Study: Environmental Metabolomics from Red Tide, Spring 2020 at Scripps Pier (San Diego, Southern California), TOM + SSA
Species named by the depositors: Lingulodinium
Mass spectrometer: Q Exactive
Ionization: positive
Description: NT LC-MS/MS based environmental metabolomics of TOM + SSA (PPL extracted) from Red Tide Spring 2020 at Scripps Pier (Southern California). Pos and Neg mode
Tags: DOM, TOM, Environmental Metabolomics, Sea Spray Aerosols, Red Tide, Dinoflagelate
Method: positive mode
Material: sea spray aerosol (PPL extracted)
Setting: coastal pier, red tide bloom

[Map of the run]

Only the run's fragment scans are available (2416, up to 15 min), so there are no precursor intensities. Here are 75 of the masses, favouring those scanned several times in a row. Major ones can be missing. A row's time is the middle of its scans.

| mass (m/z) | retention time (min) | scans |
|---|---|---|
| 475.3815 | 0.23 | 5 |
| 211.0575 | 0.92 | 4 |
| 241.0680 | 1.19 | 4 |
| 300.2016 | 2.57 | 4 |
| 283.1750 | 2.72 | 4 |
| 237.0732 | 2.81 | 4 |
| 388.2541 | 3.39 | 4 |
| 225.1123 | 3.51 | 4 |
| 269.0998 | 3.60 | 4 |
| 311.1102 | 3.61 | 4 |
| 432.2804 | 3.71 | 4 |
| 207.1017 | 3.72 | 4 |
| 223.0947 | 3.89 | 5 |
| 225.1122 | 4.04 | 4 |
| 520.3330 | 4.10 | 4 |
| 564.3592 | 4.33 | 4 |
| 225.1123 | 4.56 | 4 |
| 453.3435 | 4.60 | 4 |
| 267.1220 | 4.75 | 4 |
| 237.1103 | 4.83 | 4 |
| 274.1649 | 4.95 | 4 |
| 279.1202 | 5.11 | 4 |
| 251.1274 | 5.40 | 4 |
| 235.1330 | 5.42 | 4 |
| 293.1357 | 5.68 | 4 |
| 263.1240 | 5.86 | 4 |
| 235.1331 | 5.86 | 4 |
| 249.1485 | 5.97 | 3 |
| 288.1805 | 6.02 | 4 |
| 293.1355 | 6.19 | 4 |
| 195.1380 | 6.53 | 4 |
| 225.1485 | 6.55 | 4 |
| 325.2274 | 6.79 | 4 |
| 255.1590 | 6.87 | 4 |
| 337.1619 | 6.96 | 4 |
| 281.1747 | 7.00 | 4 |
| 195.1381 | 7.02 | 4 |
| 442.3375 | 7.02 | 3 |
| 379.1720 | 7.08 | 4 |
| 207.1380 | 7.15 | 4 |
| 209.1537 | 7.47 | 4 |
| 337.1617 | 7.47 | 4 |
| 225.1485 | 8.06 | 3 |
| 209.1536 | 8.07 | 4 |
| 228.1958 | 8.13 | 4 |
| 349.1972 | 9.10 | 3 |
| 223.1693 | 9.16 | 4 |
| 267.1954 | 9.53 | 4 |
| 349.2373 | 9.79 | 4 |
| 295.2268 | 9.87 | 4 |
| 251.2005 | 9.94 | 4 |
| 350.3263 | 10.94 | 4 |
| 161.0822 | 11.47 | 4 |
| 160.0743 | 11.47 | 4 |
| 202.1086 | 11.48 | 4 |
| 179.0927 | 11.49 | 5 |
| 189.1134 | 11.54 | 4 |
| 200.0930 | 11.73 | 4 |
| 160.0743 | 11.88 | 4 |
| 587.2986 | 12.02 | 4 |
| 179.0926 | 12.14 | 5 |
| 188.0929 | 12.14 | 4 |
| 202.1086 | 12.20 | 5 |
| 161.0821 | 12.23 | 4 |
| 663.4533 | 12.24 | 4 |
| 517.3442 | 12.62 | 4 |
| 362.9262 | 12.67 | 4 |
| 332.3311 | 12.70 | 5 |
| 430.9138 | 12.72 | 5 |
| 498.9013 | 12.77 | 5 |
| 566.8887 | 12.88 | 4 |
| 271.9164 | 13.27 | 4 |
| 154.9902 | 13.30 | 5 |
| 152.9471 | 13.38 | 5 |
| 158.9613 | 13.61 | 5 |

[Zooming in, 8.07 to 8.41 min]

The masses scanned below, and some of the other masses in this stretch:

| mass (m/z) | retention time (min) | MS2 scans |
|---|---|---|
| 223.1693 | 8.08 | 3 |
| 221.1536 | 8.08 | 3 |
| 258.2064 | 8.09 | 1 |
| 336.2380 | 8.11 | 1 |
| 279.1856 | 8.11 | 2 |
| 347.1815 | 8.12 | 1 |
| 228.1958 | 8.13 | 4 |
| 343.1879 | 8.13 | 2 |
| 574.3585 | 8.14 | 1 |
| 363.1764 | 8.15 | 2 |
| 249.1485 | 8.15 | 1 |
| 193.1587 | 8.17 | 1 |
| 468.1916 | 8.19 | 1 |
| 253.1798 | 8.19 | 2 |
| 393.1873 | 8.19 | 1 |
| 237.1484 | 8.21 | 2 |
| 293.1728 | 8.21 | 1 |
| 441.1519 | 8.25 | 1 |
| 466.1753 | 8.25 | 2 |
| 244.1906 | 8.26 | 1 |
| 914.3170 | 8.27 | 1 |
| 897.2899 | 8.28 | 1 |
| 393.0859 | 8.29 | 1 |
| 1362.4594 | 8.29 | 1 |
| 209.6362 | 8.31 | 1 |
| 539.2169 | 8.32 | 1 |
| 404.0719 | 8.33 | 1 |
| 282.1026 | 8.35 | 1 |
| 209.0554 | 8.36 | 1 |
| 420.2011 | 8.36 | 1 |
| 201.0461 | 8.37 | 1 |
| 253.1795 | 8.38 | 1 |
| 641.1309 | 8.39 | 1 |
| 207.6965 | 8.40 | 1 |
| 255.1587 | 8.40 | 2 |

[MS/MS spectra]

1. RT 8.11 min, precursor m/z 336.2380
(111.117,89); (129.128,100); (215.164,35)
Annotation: Likely formula C16H30O6 ([M+NH4]+, ion C16H34NO6+). Estimated probability 0.99.
Peak assignments:
- 111.117 = C8H15+
- 129.128 = C8H17O+
- 215.164 = C12H23O3+

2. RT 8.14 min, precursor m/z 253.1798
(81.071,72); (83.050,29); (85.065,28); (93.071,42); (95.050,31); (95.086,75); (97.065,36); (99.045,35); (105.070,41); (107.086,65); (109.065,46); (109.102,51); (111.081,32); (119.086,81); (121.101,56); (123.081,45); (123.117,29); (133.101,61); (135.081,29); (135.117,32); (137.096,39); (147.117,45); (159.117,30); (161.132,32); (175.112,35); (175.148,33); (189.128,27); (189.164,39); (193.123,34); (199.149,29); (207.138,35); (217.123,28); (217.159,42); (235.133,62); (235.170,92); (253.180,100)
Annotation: Likely formula C15H24O3 ([M+H]+, ion C15H25O3+). Estimated probability 0.75.
Peak assignments:
- 81.071 = C6H9+
- 83.050 = C5H7O+
- 85.065 = C5H9O+
- 93.071 = C7H9+
- 95.050 = C6H7O+
- 95.086 = C7H11+
- 97.065 = C6H9O+
- 99.045 = C5H7O2+
- 105.070 = C8H9+
- 107.086 = C8H11+
- 109.065 = C7H9O+
- 109.102 = C8H13+
- 111.081 = C7H11O+
- 119.086 = C9H11+
- 123.117 = C9H15+
- 133.101 = C10H13+
- 135.117 = C10H15+
- 137.096 = C9H13O+
- 147.117 = C11H15+
- 159.117 = C12H15+
- 161.132 = C12H17+
- 175.112 = C12H15O+
- 175.148 = C13H19+
- 189.128 = C13H17O+
- 189.164 = C14H21+
- 193.123 = C12H17O2+
- 199.149 = C15H19+
- 207.138 = C13H19O2+
- 217.159 = C15H21O+
- 235.170 = C15H23O2+
- 253.180 = C15H25O3+ precursor

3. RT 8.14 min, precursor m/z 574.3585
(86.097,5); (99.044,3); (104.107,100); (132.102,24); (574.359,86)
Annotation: Formula C29H51NO10 ([M+H]+), rings plus double bonds: 5. No structure assigned.
Peak assignments:
- 86.097 = C5H12N+
- 104.107 = C5H14NO+
- 132.102 = C6H14NO2+
- 574.359 = C29H52NO10+ precursor

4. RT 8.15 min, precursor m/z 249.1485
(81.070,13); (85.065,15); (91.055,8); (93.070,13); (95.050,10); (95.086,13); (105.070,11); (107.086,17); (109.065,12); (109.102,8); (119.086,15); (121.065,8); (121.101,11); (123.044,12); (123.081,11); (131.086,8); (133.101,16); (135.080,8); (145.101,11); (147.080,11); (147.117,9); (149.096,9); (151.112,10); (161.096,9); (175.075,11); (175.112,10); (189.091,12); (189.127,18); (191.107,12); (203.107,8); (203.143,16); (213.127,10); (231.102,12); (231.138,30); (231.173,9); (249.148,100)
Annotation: Composition C15H21O3+; not identified further. Estimated probability 1.00.
Peak assignments:
- 81.070 = C6H9+
- 85.065 = C5H9O+
- 91.055 = C7H7+
- 93.070 = C7H9+
- 95.050 = C6H7O+
- 95.086 = C7H11+
- 105.070 = C8H9+
- 107.086 = C8H11+
- 109.065 = C7H9O+
- 109.102 = C8H13+
- 119.086 = C9H11+
- 121.065 = C8H9O+
- 123.044 = C7H7O2+
- 131.086 = C10H11+
- 133.101 = C10H13+
- 145.101 = C11H13+
- 147.080 = C10H11O+
- 147.117 = C11H15+
- 149.096 = C10H13O+
- 151.112 = C10H15O+
- 161.096 = C11H13O+
- 175.075 = C11H11O2+
- 175.112 = C12H15O+
- 189.091 = C12H13O2+
- 189.127 = C13H17O+
- 191.107 = C12H15O2+
- 203.107 = C13H15O2+
- 203.143 = C14H19O+
- 213.127 = C15H17O+
- 231.138 = C15H19O2+
- 249.148 = C15H21O3+ precursor

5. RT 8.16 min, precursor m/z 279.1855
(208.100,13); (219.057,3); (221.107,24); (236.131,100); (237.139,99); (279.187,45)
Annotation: Likely formula C19H22N2 ([M+H]+, ion C19H23N2+). Estimated probability 0.91.
Ranked candidates for C19H22N2 [M+H]+:
- CCN(c1ccc(-c2cc3ccccc3[nH]2)cc1)C(C)C (in silico), p=0.10
- not listed, p=0.90
Peak assignments:
- 208.100 = C14H12N2+•
- 221.107 = C15H13N2+
- 236.131 = C16H16N2+•
- 237.139 = C16H17N2+
- 279.187 = C19H23N2+ precursor

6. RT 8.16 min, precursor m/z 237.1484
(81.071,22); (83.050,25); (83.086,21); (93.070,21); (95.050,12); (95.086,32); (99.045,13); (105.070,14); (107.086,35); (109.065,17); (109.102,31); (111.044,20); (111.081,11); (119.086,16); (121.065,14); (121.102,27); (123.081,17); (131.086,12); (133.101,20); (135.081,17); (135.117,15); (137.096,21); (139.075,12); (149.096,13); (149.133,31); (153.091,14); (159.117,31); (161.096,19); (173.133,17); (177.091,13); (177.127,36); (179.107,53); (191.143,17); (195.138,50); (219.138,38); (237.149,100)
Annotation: Likely formula C14H20O3 ([M+H]+, ion C14H21O3+). Estimated probability 0.77.
Peak assignments:
- 81.071 = C6H9+
- 83.050 = C5H7O+
- 83.086 = C6H11+
- 93.070 = C7H9+
- 95.050 = C6H7O+
- 95.086 = C7H11+
- 99.045 = C5H7O2+
- 105.070 = C8H9+
- 107.086 = C8H11+
- 109.065 = C7H9O+
- 109.102 = C8H13+
- 111.044 = C6H7O2+
- 111.081 = C7H11O+
- 119.086 = C9H11+
- 121.065 = C8H9O+
- 131.086 = C10H11+
- 133.101 = C10H13+
- 135.117 = C10H15+
- 137.096 = C9H13O+
- 139.075 = C8H11O2+
- 149.096 = C10H13O+
- 149.133 = C11H17+
- 153.091 = C9H13O2+
- 159.117 = C12H15+
- 161.096 = C11H13O+
- 173.133 = C13H17+
- 177.091 = C11H13O2+
- 177.127 = C12H17O+
- 179.107 = C11H15O2+
- 191.143 = C13H19O+
- 195.138 = C12H19O2+
- 219.138 = C14H19O2+
- 237.149 = C14H21O3+ precursor

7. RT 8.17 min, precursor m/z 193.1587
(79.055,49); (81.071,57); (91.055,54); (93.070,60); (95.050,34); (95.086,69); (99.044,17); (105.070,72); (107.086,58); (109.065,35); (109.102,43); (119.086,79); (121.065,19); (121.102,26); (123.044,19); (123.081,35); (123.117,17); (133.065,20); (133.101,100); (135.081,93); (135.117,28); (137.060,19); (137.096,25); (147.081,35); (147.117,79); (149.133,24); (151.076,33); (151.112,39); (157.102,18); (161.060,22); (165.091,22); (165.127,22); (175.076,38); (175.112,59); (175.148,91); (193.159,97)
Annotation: Composition C13H21O+; not identified further. May be an in-source fragment. Estimated probability 1.00.
Peak assignments:
- 79.055 = C6H7+
- 81.071 = C6H9+
- 91.055 = C7H7+
- 93.070 = C7H9+
- 95.050 = C6H7O+
- 95.086 = C7H11+
- 105.070 = C8H9+
- 107.086 = C8H11+
- 109.065 = C7H9O+
- 109.102 = C8H13+
- 119.086 = C9H11+
- 121.065 = C8H9O+
- 123.117 = C9H15+
- 133.101 = C10H13+
- 135.117 = C10H15+
- 137.096 = C9H13O+
- 147.117 = C11H15+
- 149.133 = C11H17+
- 151.112 = C10H15O+
- 165.127 = C11H17O+
- 175.148 = C13H19+
- 193.159 = C13H21O+ precursor

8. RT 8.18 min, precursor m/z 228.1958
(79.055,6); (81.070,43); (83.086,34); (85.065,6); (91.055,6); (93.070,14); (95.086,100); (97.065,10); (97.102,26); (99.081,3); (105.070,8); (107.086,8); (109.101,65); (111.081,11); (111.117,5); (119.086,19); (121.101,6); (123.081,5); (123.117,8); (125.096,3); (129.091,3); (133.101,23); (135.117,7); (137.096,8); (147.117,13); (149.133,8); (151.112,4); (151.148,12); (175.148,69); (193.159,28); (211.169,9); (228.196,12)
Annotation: Composition C13H26NO2+; not identified further. Estimated probability 1.00.
Peak assignments:
- 79.055 = C6H7+
- 81.070 = C6H9+
- 83.086 = C6H11+
- 85.065 = C5H9O+
- 91.055 = C7H7+
- 93.070 = C7H9+
- 95.086 = C7H11+
- 97.065 = C6H9O+
- 97.102 = C7H13+
- 105.070 = C8H9+
- 107.086 = C8H11+
- 109.101 = C8H13+
- 111.081 = C7H11O+
- 111.117 = C8H15+
- 119.086 = C9H11+
- 123.117 = C9H15+
- 133.101 = C10H13+
- 135.117 = C10H15+
- 147.117 = C11H15+
- 149.133 = C11H17+
- 151.148 = C11H19+
- 175.148 = C13H19+
- 193.159 = C13H21O+
- 211.169 = C13H23O2+
- 228.196 = C13H26NO2+ precursor

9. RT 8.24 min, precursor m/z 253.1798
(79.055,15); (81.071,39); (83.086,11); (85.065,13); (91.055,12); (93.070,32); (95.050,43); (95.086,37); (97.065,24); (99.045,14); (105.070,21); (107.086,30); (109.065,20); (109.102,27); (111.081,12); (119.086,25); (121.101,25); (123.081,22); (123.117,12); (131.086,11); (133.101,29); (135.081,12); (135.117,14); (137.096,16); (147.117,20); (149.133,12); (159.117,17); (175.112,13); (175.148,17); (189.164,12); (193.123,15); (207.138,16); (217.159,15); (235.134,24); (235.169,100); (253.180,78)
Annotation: Likely formula C15H24O3 ([M+H]+, ion C15H25O3+). Estimated probability 0.78.
Peak assignments:
- 79.055 = C6H7+
- 81.071 = C6H9+
- 83.086 = C6H11+
- 85.065 = C5H9O+
- 91.055 = C7H7+
- 93.070 = C7H9+
- 95.050 = C6H7O+
- 95.086 = C7H11+
- 97.065 = C6H9O+
- 99.045 = C5H7O2+
- 105.070 = C8H9+
- 107.086 = C8H11+
- 109.065 = C7H9O+
- 109.102 = C8H13+
- 111.081 = C7H11O+
- 119.086 = C9H11+
- 123.117 = C9H15+
- 131.086 = C10H11+
- 133.101 = C10H13+
- 135.117 = C10H15+
- 137.096 = C9H13O+
- 147.117 = C11H15+
- 149.133 = C11H17+
- 159.117 = C12H15+
- 175.112 = C12H15O+
- 175.148 = C13H19+
- 189.164 = C14H21+
- 193.123 = C12H17O2+
- 207.138 = C13H19O2+
- 217.159 = C15H21O+
- 235.169 = C15H23O2+
- 253.180 = C15H25O3+ precursor

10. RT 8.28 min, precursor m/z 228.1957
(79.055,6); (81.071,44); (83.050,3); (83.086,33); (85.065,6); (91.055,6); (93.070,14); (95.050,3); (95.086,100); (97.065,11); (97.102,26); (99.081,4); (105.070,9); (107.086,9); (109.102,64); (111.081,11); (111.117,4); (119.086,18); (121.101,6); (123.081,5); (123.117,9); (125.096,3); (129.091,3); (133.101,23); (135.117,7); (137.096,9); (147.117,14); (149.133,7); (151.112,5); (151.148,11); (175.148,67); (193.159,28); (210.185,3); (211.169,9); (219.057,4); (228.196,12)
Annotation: Composition C13H26NO2+; not identified further. Estimated probability 1.00.
Peak assignments:
- 79.055 = C6H7+
- 81.071 = C6H9+
- 83.086 = C6H11+
- 85.065 = C5H9O+
- 91.055 = C7H7+
- 93.070 = C7H9+
- 95.086 = C7H11+
- 97.065 = C6H9O+
- 97.102 = C7H13+
- 105.070 = C8H9+
- 107.086 = C8H11+
- 109.102 = C8H13+
- 111.081 = C7H11O+
- 119.086 = C9H11+
- 123.117 = C9H15+
- 133.101 = C10H13+
- 135.117 = C10H15+
- 147.117 = C11H15+
- 149.133 = C11H17+
- 151.112 = C10H15O+
- 151.148 = C11H19+
- 175.148 = C13H19+
- 193.159 = C13H21O+
- 211.169 = C13H23O2+
- 228.196 = C13H26NO2+ precursor

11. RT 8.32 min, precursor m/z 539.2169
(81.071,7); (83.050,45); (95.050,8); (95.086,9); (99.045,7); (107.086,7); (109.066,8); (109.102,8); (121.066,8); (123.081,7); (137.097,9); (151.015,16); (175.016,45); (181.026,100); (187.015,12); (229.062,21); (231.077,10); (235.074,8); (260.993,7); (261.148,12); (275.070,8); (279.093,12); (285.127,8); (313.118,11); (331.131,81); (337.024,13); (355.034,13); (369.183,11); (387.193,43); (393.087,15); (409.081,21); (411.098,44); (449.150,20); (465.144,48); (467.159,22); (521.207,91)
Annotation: Best formula C25H27FN8O5 as [M+H]+; not identified further.
Peak assignments:
- 81.071 = C6H9+
- 83.050 = C5H7O+
- 95.086 = C7H11+
- 99.045 = C5H7O2+
- 109.102 = C8H13+
- 151.015 = C3H4FN2O4+
- 175.016 = C5H4FN2O4+
- 181.026 = C4H6FN2O5+
- 187.015 = C6H4FN2O4+
- 229.062 = C9H10FN2O4+
- 275.070 = C11H8FN6O2+
- 285.127 = C14H14FN6+
- 393.087 = C17H10FN8O3+
- 409.081 = C17H10FN8O4+
- 411.098 = C17H12FN8O4+
- 449.150 = C21H18FN8O3+
- 465.144 = C21H18FN8O4+
- 467.159 = C21H20FN8O4+
- 521.207 = C25H26FN8O4+

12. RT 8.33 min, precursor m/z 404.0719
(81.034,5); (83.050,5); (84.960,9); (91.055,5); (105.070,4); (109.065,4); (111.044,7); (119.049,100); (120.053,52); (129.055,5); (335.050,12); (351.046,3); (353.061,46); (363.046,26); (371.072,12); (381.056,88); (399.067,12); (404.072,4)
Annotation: Small ions: 129.055 C6H9O3+, 111.044 C6H7O2+, 91.055 C7H7+, 83.050 C5H7O+. No formula scored well. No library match.

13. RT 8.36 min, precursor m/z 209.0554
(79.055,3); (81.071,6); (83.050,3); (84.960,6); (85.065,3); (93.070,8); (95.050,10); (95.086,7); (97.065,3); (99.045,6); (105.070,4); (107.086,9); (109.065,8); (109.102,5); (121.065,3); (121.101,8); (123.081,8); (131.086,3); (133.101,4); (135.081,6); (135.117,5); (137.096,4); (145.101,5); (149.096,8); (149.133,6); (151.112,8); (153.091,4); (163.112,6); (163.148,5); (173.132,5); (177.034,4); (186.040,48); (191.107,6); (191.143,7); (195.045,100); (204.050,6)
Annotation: Small ions: 109.065 C7H9O+, 99.045 C5H7O2+, 95.050 C6H7O+. No formula scored well. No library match.

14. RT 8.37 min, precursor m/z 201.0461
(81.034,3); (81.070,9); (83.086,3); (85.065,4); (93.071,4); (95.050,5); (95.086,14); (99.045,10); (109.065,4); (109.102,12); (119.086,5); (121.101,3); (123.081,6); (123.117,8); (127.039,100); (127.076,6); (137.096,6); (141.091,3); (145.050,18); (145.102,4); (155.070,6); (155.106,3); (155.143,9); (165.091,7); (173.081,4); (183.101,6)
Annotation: Small ions: 155.070 C8H11O3+, 127.076 C7H11O2+, 127.039 C6H7O3+. No formula scored well. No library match.

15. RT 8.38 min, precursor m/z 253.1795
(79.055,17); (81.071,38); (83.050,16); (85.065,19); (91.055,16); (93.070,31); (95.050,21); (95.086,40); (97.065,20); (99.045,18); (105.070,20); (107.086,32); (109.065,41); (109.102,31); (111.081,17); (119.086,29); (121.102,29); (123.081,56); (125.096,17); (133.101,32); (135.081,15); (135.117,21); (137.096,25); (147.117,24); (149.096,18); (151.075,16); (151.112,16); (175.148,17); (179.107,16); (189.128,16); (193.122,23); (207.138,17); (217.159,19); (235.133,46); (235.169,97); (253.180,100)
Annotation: Likely formula C15H24O3 ([M+H]+, ion C15H25O3+). Estimated probability 0.94.
Peak assignments:
- 79.055 = C6H7+
- 81.071 = C6H9+
- 83.050 = C5H7O+
- 85.065 = C5H9O+
- 91.055 = C7H7+
- 93.070 = C7H9+
- 95.050 = C6H7O+
- 95.086 = C7H11+
- 97.065 = C6H9O+
- 99.045 = C5H7O2+
- 105.070 = C8H9+
- 107.086 = C8H11+
- 109.065 = C7H9O+
- 109.102 = C8H13+
- 111.081 = C7H11O+
- 119.086 = C9H11+
- 125.096 = C8H13O+
- 133.101 = C10H13+
- 135.117 = C10H15+
- 137.096 = C9H13O+
- 147.117 = C11H15+
- 149.096 = C10H13O+
- 151.075 = C9H11O2+
- 151.112 = C10H15O+
- 175.148 = C13H19+
- 179.107 = C11H15O2+
- 189.128 = C13H17O+
- 193.122 = C12H17O2+
- 207.138 = C13H19O2+
- 217.159 = C15H21O+
- 235.169 = C15H23O2+
- 253.180 = C15H25O3+ precursor

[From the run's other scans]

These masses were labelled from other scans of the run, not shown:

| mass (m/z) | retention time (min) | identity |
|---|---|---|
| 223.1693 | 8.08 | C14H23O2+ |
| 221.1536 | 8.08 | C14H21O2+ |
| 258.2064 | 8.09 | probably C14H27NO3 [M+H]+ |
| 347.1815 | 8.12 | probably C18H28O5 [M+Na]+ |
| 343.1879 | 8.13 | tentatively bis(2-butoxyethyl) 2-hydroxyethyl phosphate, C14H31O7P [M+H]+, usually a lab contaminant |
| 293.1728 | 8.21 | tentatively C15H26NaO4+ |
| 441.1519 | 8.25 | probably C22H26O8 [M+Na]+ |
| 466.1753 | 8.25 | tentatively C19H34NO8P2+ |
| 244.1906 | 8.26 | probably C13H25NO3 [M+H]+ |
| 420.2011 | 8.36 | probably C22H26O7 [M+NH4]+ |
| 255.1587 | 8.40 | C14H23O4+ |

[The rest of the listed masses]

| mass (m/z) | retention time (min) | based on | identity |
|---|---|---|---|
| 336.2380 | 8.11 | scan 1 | probably C16H30O6 [M+NH4]+ |
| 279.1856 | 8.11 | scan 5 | probably C19H22N2 [M+H]+ |
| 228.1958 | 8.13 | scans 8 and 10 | C13H26NO2+ |
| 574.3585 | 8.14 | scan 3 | probably C29H51NO10 [M+H]+ |
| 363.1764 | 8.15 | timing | probably [M+2Na-H]+ of the molecule that gives 336.2380 (C16H30O6) |
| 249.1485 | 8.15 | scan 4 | C15H21O3+ |
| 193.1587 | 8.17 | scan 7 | C13H21O+ |
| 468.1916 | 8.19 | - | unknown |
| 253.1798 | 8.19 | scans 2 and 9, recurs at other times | probably C15H24O3 [M+H]+ (perhaps background, or a peak's tail) |
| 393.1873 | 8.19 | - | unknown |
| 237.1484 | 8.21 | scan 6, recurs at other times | probably C14H20O3 [M+H]+ (perhaps background, or a peak's tail) |
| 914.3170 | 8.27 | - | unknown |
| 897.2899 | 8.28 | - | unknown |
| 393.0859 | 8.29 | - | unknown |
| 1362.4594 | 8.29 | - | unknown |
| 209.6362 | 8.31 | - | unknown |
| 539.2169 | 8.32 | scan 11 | probably C25H27FN8O5 [M+H]+ |
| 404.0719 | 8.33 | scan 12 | unknown |
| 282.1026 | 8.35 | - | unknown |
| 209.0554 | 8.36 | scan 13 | unknown |
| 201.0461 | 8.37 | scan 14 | unknown |
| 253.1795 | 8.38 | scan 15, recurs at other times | probably C15H24O3 [M+H]+ (perhaps background, or a peak's tail) |
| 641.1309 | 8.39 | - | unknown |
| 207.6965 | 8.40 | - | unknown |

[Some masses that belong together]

- At 8.11 min, 2 masses probably come from one molecule, C16H30O6: 336.2380 [M+NH4]+ and 363.1764 [M+2Na-H]+.